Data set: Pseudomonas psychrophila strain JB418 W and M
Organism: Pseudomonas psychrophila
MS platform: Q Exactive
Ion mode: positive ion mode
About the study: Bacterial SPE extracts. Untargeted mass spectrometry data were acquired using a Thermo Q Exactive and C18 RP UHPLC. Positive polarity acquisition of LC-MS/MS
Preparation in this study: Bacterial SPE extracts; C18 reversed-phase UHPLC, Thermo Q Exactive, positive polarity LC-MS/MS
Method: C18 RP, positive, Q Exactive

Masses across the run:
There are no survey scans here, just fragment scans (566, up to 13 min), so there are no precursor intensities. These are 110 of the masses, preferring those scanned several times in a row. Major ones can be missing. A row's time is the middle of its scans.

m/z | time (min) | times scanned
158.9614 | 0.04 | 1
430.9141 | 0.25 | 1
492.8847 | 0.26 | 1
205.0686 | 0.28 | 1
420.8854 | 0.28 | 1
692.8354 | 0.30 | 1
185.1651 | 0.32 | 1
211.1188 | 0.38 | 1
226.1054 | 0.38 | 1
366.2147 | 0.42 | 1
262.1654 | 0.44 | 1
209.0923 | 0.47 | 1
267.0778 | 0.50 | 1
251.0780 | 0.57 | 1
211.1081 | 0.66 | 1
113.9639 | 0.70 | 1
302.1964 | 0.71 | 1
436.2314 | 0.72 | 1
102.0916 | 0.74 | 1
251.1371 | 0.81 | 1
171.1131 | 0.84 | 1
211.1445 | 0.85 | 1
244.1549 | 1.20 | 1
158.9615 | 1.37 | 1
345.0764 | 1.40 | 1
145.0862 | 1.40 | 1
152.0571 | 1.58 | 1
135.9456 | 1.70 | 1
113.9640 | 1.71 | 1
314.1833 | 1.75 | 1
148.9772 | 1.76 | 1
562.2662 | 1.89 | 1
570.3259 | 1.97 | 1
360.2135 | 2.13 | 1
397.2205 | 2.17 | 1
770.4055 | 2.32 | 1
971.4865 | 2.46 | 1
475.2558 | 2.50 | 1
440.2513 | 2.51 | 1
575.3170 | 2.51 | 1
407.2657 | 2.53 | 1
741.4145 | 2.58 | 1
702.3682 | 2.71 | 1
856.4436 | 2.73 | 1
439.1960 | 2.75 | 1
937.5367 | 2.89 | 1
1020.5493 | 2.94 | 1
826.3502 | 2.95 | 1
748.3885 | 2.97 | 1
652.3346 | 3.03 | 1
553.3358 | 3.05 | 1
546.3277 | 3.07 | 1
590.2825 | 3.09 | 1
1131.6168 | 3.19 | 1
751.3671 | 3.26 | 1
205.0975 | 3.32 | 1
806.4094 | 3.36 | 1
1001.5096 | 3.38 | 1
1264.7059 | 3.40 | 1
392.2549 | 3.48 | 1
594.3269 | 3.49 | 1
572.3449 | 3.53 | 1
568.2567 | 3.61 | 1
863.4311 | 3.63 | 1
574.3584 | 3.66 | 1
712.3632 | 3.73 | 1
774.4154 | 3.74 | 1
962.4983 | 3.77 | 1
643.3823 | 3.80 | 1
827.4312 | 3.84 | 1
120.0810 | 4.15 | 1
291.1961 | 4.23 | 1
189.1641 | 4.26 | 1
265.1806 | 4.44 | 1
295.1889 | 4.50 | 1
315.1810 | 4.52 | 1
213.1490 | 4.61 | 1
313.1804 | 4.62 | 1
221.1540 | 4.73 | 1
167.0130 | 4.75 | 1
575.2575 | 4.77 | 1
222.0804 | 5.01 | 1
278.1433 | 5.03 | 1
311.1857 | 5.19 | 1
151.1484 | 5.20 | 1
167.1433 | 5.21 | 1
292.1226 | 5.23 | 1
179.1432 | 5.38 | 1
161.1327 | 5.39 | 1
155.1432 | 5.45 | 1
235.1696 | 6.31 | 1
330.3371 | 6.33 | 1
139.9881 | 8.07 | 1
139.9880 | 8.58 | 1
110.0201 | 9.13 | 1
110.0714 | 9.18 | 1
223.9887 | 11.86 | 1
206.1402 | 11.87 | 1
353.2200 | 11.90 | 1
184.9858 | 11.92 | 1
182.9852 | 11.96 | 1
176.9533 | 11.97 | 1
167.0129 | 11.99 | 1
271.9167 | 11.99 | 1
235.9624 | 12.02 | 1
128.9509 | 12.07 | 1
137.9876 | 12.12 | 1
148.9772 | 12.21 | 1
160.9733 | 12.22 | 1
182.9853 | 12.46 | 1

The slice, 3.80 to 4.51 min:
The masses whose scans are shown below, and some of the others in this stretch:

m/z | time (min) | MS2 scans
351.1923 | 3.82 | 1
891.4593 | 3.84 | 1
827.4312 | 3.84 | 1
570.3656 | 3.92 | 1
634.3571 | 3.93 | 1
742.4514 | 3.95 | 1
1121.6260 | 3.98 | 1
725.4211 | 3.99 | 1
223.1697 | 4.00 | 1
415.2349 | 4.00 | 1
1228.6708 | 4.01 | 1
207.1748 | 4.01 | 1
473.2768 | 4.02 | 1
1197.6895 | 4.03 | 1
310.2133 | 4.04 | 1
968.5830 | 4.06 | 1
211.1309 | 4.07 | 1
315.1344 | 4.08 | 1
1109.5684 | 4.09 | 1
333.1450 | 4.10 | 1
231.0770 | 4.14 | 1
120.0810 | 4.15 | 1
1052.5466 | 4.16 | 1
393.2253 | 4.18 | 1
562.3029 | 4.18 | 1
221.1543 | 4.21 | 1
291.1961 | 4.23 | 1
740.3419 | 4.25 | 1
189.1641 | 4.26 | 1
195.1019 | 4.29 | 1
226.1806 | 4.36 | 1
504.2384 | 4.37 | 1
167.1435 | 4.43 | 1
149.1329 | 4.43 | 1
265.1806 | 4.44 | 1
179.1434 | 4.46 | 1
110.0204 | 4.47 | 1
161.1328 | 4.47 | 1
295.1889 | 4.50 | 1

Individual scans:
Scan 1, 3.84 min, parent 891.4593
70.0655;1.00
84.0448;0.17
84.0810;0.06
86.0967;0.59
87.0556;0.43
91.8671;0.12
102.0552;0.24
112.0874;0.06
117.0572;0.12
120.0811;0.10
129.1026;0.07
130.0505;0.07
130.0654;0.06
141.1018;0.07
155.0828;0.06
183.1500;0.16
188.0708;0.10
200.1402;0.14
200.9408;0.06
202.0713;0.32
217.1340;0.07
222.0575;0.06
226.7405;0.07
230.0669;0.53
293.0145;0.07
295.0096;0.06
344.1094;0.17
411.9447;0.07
Small ions: 130.0654 C9H8N+, 130.0505 C5H8NO3+, 129.1026 C6H13N2O+, 120.0811 C8H10N+, 112.0874 C5H10N3+, 102.0552 C4H8NO2+, 87.0556 C3H7N2O+, 86.0967 C5H12N+, 84.0810 C5H10N+, 84.0448 C4H6NO+, 70.0655 C4H8N+.

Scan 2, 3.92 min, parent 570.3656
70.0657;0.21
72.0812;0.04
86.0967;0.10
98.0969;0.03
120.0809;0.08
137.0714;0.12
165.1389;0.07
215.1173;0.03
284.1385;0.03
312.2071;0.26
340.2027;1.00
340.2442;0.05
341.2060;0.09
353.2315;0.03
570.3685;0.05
Small ions: 165.1389 C10H17N2+, 137.0714 C7H9N2O+, 120.0809 C8H10N+, 86.0967 C5H12N+, 70.0657 C4H8N+.

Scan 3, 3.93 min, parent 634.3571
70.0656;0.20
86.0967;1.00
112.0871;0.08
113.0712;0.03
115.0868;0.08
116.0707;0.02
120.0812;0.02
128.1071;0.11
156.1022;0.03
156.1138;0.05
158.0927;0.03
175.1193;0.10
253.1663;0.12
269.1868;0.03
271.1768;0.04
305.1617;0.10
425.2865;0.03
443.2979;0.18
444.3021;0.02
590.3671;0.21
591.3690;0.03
Ion C30H48N7O8+, likely [M+H]+ of C30H47N7O8; structure open. (p = 0.82). Class: Carboxylic acids and derivatives.
Assigned peaks:
70.0656 = C4H8N+
86.0967 = C5H12N+
112.0871 = C5H10N3+
115.0868 = C5H11N2O+
128.1071 = C7H14NO+
156.1138 = C7H14N3O+
175.1193 = C6H15N4O2+
253.1663 = C12H21N4O2+
271.1768 = C12H23N4O3+
305.1617 = C15H21N4O3+
443.2979 = C20H39N6O5+
590.3671 = C29H48N7O6+

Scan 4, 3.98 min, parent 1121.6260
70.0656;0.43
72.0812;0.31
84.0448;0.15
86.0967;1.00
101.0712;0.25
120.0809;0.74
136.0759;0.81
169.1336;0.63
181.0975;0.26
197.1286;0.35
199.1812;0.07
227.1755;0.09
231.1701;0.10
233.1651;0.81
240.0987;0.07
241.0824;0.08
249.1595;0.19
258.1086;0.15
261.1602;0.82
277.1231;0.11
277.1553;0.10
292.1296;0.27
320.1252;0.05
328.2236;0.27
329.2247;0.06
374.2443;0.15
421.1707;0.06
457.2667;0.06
Ion formula probably C56H85N10O14+. (p = 0.81).
Assigned peaks:
70.0656 = C4H8N+
72.0812 = C4H10N+
84.0448 = C4H6NO+
86.0967 = C5H12N+
101.0712 = C4H9N2O+
120.0809 = C8H10N+
136.0759 = C8H10NO+
169.1336 = C9H17N2O+
181.0975 = C9H13N2O2+
197.1286 = C10H17N2O2+
199.1812 = C11H23N2O+
227.1755 = C12H23N2O2+
231.1701 = C11H23N2O3+
233.1651 = C14H21N2O+
241.0824 = C10H13N2O5+
249.1595 = C14H21N2O2+
258.1086 = C10H16N3O5+
261.1602 = C15H21N2O2+
277.1231 = C19H17O2+
277.1553 = C15H21N2O3+
292.1296 = C14H18N3O4+
328.2236 = C16H30N3O4+
374.2443 = C21H32N3O3+

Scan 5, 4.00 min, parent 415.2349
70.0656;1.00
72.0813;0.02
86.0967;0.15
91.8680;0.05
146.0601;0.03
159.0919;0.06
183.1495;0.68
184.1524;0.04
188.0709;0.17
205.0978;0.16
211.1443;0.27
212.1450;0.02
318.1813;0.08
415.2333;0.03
Ion C22H31N4O4+, likely [M+H]+ of C22H30N4O4; structure open. (p = 1.00).
Assigned peaks:
70.0656 = C4H8N+
86.0967 = C5H12N+
159.0919 = C10H11N2+
183.1495 = C10H19N2O+
188.0709 = C11H10NO2+
205.0978 = C11H13N2O2+
211.1443 = C11H19N2O2+
318.1813 = C17H24N3O3+
415.2333 = C22H31N4O4+ (precursor)
Structure candidates for C22H30N4O4 [M+H]+, most likely first:
CC(C)CC(NC(=O)C1CCCN1)C(=O)NC(Cc1c[nH]c2ccccc12)C(=O)O (23%)
CCC(C)C(NC(=O)C1CCCN1)C(=O)NC(Cc1c[nH]c2ccccc12)C(=O)O (10%)
not listed (67%)

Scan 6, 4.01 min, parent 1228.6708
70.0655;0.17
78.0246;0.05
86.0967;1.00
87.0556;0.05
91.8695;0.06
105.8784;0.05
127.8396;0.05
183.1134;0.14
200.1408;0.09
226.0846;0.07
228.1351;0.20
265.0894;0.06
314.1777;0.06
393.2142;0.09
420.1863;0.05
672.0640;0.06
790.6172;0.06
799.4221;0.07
Small ions: 86.0967 C5H12N+, 70.0655 C4H8N+.

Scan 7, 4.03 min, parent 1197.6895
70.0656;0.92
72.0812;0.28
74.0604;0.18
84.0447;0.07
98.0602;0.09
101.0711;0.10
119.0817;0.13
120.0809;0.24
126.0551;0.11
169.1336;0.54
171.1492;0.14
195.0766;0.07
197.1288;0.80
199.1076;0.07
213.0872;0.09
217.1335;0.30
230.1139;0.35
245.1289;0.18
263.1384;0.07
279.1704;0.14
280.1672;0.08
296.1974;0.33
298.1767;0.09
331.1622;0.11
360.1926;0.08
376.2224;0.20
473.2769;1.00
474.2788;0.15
Small ions: 171.1492 C9H19N2O+, 169.1336 C9H17N2O+, 126.0551 C6H8NO2+, 120.0809 C8H10N+, 119.0817 C4H11N2O2+, 101.0711 C4H9N2O+, 98.0602 C5H8NO+, 84.0447 C4H6NO+, 74.0604 C3H8NO+, 72.0812 C4H10N+, 70.0656 C4H8N+.

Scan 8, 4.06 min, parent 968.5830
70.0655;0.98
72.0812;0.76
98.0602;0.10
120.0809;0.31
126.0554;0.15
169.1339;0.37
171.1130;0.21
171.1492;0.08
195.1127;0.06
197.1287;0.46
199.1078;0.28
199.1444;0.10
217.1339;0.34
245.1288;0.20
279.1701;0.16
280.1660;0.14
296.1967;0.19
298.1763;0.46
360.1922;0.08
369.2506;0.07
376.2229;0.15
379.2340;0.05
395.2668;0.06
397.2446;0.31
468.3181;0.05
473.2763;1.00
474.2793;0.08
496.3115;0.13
Tentatively CC(C)CC(NC(=O)C(Cc1ccccc1)NC(=O)C1CCCN1C(=O)C1CCCN1C(=O)C(NC(=O)C(NC(=O)C(NC(=O)C1CCCN1C(=O)C(N)C(C)O)C(C)C)C(C)C)C(C)C)C(=O)O or a related isomer (C49H77N9O11, [M+H]+). (p = 0.51). Class: Polypeptides.
Assigned peaks:
70.0655 = C4H8N+
72.0812 = C4H10N+
98.0602 = C5H8NO+
120.0809 = C8H10N+
126.0554 = C6H8NO2+
169.1339 = C9H17N2O+
171.1130 = C8H15N2O2+
171.1492 = C9H19N2O+
195.1127 = C10H15N2O2+
197.1287 = C10H17N2O2+
199.1078 = C9H15N2O3+
199.1444 = C10H19N2O2+
217.1339 = C13H17N2O+
245.1288 = C14H17N2O2+
279.1701 = C15H23N2O3+
280.1660 = C14H22N3O3+
296.1967 = C15H26N3O3+
298.1763 = C14H24N3O4+
360.1922 = C19H26N3O4+
376.2229 = C20H30N3O4+
496.3115 = C23H46NO10+
Structure candidates for C49H77N9O11 [M+H]+, most likely first:
CC(C)CC(NC(=O)C(Cc1ccccc1)NC(=O)C1CCCN1C(=O)C1CCCN1C(=O)C(NC(=O)C(NC(=O)C(NC(=O)C1CCCN1C(=O)C(N)C(C)O)C(C)C)C(C)C)C(C)C)C(=O)O (29%)
not listed (71%)

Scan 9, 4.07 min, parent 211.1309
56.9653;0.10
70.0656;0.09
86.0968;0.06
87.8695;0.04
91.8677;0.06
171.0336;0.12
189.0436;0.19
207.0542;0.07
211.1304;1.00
Small ions: 86.0968 C5H12N+.

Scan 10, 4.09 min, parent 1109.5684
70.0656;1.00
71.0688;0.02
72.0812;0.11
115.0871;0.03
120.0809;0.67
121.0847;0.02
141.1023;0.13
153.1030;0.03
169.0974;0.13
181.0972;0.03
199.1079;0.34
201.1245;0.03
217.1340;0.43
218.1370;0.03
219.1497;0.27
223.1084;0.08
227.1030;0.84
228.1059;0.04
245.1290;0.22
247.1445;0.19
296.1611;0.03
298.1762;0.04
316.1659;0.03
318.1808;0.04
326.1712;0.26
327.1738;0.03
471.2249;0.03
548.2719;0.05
Tentatively CC(NC(=O)C(NC(=O)C(N)Cc1ccccc1)C(C)C)C(=O)N1CCCC1C(=O)NC(Cc1ccccc1)C(=O)N1CCCC1C(=O)NC(CCC(=O)O)C(=O)NC(C(=O)NC(Cc1ccccc1)C(=O)NCC(=O)O)C(C)C or a related isomer (C57H76N10O13, [M+H]+). (p = 0.50). Class: Polypeptides.
Assigned peaks:
70.0656 = C4H8N+
72.0812 = C4H10N+
120.0809 = C8H10N+
141.1023 = C7H13N2O+
169.0974 = C8H13N2O2+
199.1079 = C9H15N2O3+
217.1340 = C13H17N2O+
219.1497 = C13H19N2O+
223.1084 = C11H15N2O3+
227.1030 = C10H15N2O4+
245.1290 = C14H17N2O2+
247.1445 = C14H19N2O2+
298.1762 = C14H24N3O4+
326.1712 = C15H24N3O5+
Structure candidates for C57H76N10O13 [M+H]+, most likely first:
CC(NC(=O)C(NC(=O)C(N)Cc1ccccc1)C(C)C)C(=O)N1CCCC1C(=O)NC(Cc1ccccc1)C(=O)N1CCCC1C(=O)NC(CCC(=O)O)C(=O)NC(C(=O)NC(Cc1ccccc1)C(=O)NCC(=O)O)C(C)C (22%)
not listed (78%)

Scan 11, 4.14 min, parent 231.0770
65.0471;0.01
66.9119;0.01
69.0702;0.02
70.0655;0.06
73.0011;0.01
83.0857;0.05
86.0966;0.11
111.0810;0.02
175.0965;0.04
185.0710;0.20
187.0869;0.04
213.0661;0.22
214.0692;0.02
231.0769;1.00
Ion C12H11N2O3+, likely [M+H]+ of C12H10N2O3; structure open. (p = 0.84).
Assigned peaks:
185.0710 = C11H9N2O+
187.0869 = C11H11N2O+
213.0661 = C12H9N2O2+
231.0769 = C12H11N2O3+ (precursor)
Structure candidates for C12H10N2O3 [M+H]+, most likely first:
O=C1NC(C(=O)O)Cc2c[nH]c3cccc1c23 (10%)
O=C(O)c1cc2c([nH]1)C(=O)C=C1NCC3CC123 (6%)
O=C1NC(C(=O)O)Cc2c1[nH]c1ccccc21 (5%)
not listed (79%)

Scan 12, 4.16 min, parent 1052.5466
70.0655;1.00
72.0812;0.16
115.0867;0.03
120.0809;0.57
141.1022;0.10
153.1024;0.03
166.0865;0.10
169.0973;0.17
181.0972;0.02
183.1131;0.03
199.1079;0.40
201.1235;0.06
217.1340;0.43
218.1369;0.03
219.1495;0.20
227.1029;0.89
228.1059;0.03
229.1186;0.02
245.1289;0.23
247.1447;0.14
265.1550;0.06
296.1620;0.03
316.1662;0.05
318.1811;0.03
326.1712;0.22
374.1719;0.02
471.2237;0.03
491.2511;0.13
Tentatively CC(NC(=O)C(NC(=O)C(N)Cc1ccccc1)C(C)C)C(=O)N1CCCC1C(=O)NC(Cc1ccccc1)C(=O)N1CCCC1C(=O)NC(CCC(=O)O)C(=O)NC(C(=O)NC(Cc1ccccc1)C(=O)O)C(C)C or a related isomer (C55H73N9O12, [M+H]+). (p = 0.64). Class: Carboxylic acids and derivatives.
Assigned peaks:
70.0655 = C4H8N+
72.0812 = C4H10N+
120.0809 = C8H10N+
141.1022 = C7H13N2O+
166.0865 = C9H12NO2+
169.0973 = C8H13N2O2+
199.1079 = C9H15N2O3+
201.1235 = C9H17N2O3+
217.1340 = C13H17N2O+
219.1495 = C13H19N2O+
227.1029 = C10H15N2O4+
245.1289 = C14H17N2O2+
247.1447 = C14H19N2O2+
265.1550 = C14H21N2O3+
316.1662 = C17H22N3O3+
326.1712 = C15H24N3O5+

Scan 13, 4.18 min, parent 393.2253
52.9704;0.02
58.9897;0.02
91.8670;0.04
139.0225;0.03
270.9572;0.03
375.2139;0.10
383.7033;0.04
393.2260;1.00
Ion C20H34NaO6+, likely [M+Na]+ of C20H34O6; structure open.

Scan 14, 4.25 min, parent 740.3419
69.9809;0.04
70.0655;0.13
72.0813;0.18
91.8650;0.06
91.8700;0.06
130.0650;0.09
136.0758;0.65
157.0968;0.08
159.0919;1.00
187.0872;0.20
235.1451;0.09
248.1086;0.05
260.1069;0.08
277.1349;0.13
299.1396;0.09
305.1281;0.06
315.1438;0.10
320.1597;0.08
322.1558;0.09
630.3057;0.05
Ion C39H46N7O8+, likely [M+H]+ of C39H45N7O8; structure open. (p = 0.98). Class: Carboxylic acids and derivatives.
Assigned peaks:
70.0655 = C4H8N+
72.0813 = C4H10N+
130.0650 = C9H8N+
136.0758 = C8H10NO+
157.0968 = C7H13N2O2+
159.0919 = C10H11N2+
187.0872 = C11H11N2O+
235.1451 = C13H19N2O2+
260.1069 = C18H14NO+
277.1349 = C18H17N2O+
299.1396 = C17H19N2O3+
305.1281 = C19H17N2O2+
315.1438 = C15H23O7+
322.1558 = C19H20N3O2+
Structure candidates for C39H45N7O8 [M+H]+, most likely first:
CC1NC(=O)C(Cc2c[nH]c3ccccc23)NC(=O)C(Cc2ccc(O)cc2)NC(=O)C(Cc2ccc(O)cc2)NC(=O)C(C(C)C)NC(=O)CNC1=O (in silico) (9%)
CC1NC(=O)CNC(=O)C(C(C)C)NC(=O)C(Cc2ccc(O)cc2)NC(=O)C(Cc2ccc(O)cc2)NC(=O)C(Cc2c[nH]c3ccccc23)NC1=O (in silico) (4%)
not listed (87%)

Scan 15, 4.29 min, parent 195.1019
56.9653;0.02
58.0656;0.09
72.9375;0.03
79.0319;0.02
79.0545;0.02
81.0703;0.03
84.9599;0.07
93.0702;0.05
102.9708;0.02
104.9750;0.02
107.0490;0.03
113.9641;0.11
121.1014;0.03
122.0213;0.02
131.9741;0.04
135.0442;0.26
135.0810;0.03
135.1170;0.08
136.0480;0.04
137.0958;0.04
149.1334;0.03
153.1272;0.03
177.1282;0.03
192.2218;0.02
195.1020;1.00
Ion C11H15O3+, likely [M+H]+ of C11H14O3; structure open. (p = 0.78).
Assigned peaks:
79.0545 = C6H7+
81.0703 = C6H9+
93.0702 = C7H9+
107.0490 = C7H7O+
121.1014 = C9H13+
135.0442 = C8H7O2+
135.0810 = C9H11O+
137.0958 = C9H13O+
195.1020 = C11H15O3+ (precursor)

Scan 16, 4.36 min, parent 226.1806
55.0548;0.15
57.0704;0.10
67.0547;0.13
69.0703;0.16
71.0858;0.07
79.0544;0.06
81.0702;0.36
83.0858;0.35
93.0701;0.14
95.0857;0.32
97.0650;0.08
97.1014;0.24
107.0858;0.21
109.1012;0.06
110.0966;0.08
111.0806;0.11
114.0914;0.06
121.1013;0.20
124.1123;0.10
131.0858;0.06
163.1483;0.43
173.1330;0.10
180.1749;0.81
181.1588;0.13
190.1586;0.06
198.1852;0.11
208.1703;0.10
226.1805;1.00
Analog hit: FA 13:1;O2 | [M+H-H2O]+ | delta -0.9840 | +HN -O. Ion formula C13H24NO2+. Probably O replaced by NH (such as acid to amide); the site is not known. Treat the relationship as a lead only.
Assigned peaks:
55.0548 = C4H7+
57.0704 = C4H9+
67.0547 = C5H7+
69.0703 = C5H9+
71.0858 = C5H11+
79.0544 = C6H7+
81.0702 = C6H9+
83.0858 = C6H11+
93.0701 = C7H9+
95.0857 = C7H11+
97.0650 = C6H9O+
97.1014 = C7H13+
107.0858 = C8H11+
109.1012 = C8H13+
110.0966 = C7H12N+
111.0806 = C7H11O+
114.0914 = C6H12NO+
121.1013 = C9H13+
124.1123 = C8H14N+
163.1483 = C12H19+
180.1749 = C12H22N+
181.1588 = C12H21O+
226.1805 = C13H24NO2+ (precursor)

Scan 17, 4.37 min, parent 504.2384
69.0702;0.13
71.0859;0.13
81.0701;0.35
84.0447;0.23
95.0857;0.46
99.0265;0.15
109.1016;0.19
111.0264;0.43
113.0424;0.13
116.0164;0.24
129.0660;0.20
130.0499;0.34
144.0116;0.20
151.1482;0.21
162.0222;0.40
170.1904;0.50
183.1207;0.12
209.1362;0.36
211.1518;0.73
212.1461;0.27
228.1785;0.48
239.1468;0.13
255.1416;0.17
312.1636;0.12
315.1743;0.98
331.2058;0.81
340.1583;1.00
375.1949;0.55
Ion C22H38N3O8S+, likely [M+H]+ of C22H37N3O8S; structure open. (p = 0.95). Class: Carboxylic acids and derivatives.
Assigned peaks:
69.0702 = C5H9+
71.0859 = C5H11+
81.0701 = C6H9+
84.0447 = C4H6NO+
95.0857 = C7H11+
99.0265 = C5H7S+
109.1016 = C8H13+
111.0264 = C6H7S+
113.0424 = C6H9S+
116.0164 = C4H6NOS+
129.0660 = C5H9N2O2+
130.0499 = C5H8NO3+
144.0116 = C5H6NO2S+
151.1482 = C11H19+
162.0222 = C5H8NO3S+
170.1904 = C11H24N+
183.1207 = C11H19S+
209.1362 = C13H21S+
211.1518 = C13H23S+
212.1461 = C12H22NS+
228.1785 = C13H26NS+
239.1468 = C14H23OS+
255.1416 = C14H23O2S+
312.1636 = C16H26NO3S+
315.1743 = C15H27N2O3S+
331.2058 = C16H31N2O3S+
340.1583 = C17H26NO4S+
375.1949 = C17H31N2O5S+

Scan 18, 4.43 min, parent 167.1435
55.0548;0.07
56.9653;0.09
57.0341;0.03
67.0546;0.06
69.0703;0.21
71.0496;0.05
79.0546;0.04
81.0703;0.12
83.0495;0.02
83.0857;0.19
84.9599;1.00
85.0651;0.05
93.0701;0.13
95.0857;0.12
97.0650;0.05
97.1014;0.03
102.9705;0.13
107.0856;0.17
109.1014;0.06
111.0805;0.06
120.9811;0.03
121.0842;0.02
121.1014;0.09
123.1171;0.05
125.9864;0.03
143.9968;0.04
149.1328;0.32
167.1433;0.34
Ion formula C11H19O+; adduct and structure open. (p = 1.00).
Assigned peaks:
55.0548 = C4H7+
67.0546 = C5H7+
69.0703 = C5H9+
71.0496 = C4H7O+
81.0703 = C6H9+
83.0857 = C6H11+
85.0651 = C5H9O+
93.0701 = C7H9+
95.0857 = C7H11+
97.0650 = C6H9O+
107.0856 = C8H11+
109.1014 = C8H13+
111.0805 = C7H11O+
121.1014 = C9H13+
123.1171 = C9H15+
149.1328 = C11H17+
167.1433 = C11H19O+ (precursor)

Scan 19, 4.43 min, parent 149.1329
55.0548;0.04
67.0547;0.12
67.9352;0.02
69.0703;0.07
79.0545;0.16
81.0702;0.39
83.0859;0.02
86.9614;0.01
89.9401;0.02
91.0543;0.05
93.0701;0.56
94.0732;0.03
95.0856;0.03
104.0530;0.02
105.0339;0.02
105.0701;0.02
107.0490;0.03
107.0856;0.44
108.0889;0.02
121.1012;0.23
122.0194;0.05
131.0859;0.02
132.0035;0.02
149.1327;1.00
Ion formula C11H17+; adduct and structure open. (p = 1.00).
Assigned peaks:
55.0548 = C4H7+
67.0547 = C5H7+
69.0703 = C5H9+
79.0545 = C6H7+
81.0702 = C6H9+
83.0859 = C6H11+
91.0543 = C7H7+
93.0701 = C7H9+
95.0856 = C7H11+
107.0856 = C8H11+
121.1012 = C9H13+
149.1327 = C11H17+ (precursor)

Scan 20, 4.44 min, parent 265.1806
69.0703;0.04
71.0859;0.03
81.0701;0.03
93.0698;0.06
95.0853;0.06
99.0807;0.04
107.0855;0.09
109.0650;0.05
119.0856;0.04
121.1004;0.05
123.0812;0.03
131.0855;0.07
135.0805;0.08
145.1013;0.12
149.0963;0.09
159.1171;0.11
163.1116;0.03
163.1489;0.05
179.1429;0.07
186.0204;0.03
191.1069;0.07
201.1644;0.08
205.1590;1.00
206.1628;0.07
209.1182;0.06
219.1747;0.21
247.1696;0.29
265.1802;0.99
Ion formula C16H25O3+; adduct and structure open. (p = 1.00).
Assigned peaks:
93.0698 = C7H9+
95.0853 = C7H11+
107.0855 = C8H11+
109.0650 = C7H9O+
131.0855 = C10H11+
135.0805 = C9H11O+
145.1013 = C11H13+
149.0963 = C10H13O+
159.1171 = C12H15+
163.1489 = C12H19+
179.1429 = C12H19O+
191.1069 = C12H15O2+
201.1644 = C15H21+
205.1590 = C14H21O+
209.1182 = C12H17O3+
219.1747 = C15H23O+
247.1696 = C16H23O2+
265.1802 = C16H25O3+ (precursor)

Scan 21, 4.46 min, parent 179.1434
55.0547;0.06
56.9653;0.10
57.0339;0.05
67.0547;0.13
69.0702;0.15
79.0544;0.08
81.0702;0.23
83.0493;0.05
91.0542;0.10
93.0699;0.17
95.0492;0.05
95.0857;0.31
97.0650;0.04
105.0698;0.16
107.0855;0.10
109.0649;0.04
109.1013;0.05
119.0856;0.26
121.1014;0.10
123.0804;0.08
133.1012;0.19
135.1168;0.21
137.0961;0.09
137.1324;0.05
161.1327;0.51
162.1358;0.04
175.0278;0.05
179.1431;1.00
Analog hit: 12-Hydroxy lauric acid | O=C(O)CCCCCCCCCCCO | [M+H-2H2O]+ | delta -2.0157 | -H2. Ion formula C12H19O+. Treat the relationship as a lead only.
Assigned peaks:
55.0547 = C4H7+
57.0339 = C3H5O+
67.0547 = C5H7+
69.0702 = C5H9+
79.0544 = C6H7+
81.0702 = C6H9+
83.0493 = C5H7O+
91.0542 = C7H7+
93.0699 = C7H9+
95.0492 = C6H7O+
95.0857 = C7H11+
97.0650 = C6H9O+
105.0698 = C8H9+
107.0855 = C8H11+
109.0649 = C7H9O+
109.1013 = C8H13+
119.0856 = C9H11+
121.1014 = C9H13+
123.0804 = C8H11O+
133.1012 = C10H13+
135.1168 = C10H15+
137.0961 = C9H13O+
137.1324 = C10H17+
161.1327 = C12H17+
179.1431 = C12H19O+ (precursor)

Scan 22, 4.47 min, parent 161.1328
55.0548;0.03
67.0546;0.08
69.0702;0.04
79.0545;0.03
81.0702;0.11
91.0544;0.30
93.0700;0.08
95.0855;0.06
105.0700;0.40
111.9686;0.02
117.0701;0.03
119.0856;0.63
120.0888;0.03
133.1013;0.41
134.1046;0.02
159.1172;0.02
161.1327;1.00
Ion formula C12H17+; adduct and structure open. (p = 0.99).
Assigned peaks:
55.0548 = C4H7+
67.0546 = C5H7+
69.0702 = C5H9+
79.0545 = C6H7+
81.0702 = C6H9+
91.0544 = C7H7+
93.0700 = C7H9+
95.0855 = C7H11+
105.0700 = C8H9+
117.0701 = C9H9+
119.0856 = C9H11+
133.1013 = C10H13+
161.1327 = C12H17+ (precursor)

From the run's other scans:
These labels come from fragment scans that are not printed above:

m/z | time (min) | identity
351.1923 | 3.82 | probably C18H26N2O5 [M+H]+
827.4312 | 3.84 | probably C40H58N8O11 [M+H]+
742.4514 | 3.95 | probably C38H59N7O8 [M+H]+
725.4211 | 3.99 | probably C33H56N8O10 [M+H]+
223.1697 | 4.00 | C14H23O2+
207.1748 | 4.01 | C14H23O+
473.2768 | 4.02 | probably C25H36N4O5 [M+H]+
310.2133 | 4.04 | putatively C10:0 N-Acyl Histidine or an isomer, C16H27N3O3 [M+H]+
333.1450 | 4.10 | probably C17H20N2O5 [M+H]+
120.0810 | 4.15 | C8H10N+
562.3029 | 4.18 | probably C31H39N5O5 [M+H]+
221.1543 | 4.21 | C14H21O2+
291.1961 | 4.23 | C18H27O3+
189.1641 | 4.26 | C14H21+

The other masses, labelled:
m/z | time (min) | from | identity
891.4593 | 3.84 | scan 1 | unlabelled
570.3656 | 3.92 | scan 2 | unlabelled
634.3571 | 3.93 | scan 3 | probably C30H47N7O8 [M+H]+
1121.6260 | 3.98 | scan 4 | tentatively C56H85N10O14+
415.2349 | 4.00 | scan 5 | probably C22H30N4O4 [M+H]+
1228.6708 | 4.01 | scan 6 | unlabelled
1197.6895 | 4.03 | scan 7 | unlabelled
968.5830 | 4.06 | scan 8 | tentatively CC(C)CC(NC(=O)C(Cc1ccccc1)NC(=O)C1CCCN1C(=O)C1CCCN1C(=O)C(NC(=O)C(NC(=O)C(NC(=O)C1CCCN1C(=O)C(N)C(C)O)C(C)C)C(C)C)C(C)C)C(=O)O or an isomer, C49H77N9O11 [M+H]+
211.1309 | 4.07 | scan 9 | unlabelled
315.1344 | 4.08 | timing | probably [M+H-H2O]+ of the molecule that gives 333.1450 (C17H20N2O5)
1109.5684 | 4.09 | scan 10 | tentatively CC(NC(=O)C(NC(=O)C(N)Cc1ccccc1)C(C)C)C(=O)N1CCCC1C(=O)NC(Cc1ccccc1)C(=O)N1CCCC1C(=O)NC(CCC(=O)O)C(=O)NC(C(=O)NC(Cc1ccccc1)C(=O)NCC(=O)O)C(C)C or an isomer, C57H76N10O13 [M+H]+
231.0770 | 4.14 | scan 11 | probably C12H10N2O3 [M+H]+
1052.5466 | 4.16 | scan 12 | tentatively CC(NC(=O)C(NC(=O)C(N)Cc1ccccc1)C(C)C)C(=O)N1CCCC1C(=O)NC(Cc1ccccc1)C(=O)N1CCCC1C(=O)NC(CCC(=O)O)C(=O)NC(C(=O)NC(Cc1ccccc1)C(=O)O)C(C)C or an isomer, C55H73N9O12 [M+H]+
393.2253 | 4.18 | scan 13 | probably C20H34O6 [M+Na]+
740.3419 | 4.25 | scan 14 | probably C39H45N7O8 [M+H]+
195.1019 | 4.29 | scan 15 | probably C11H14O3 [M+H]+
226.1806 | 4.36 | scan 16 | C13H24NO2+
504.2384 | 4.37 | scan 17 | probably C22H37N3O8S [M+H]+
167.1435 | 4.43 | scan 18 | C11H19O+
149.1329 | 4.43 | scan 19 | C11H17+
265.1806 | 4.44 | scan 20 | C16H25O3+
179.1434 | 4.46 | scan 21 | C12H19O+
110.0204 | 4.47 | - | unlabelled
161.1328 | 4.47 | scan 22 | C12H17+
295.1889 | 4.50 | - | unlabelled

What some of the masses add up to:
- At 4.10 min, 2 masses probably come from one molecule, C17H20N2O5: 333.1450 [M+H]+ and 315.1344 [M+H-H2O]+.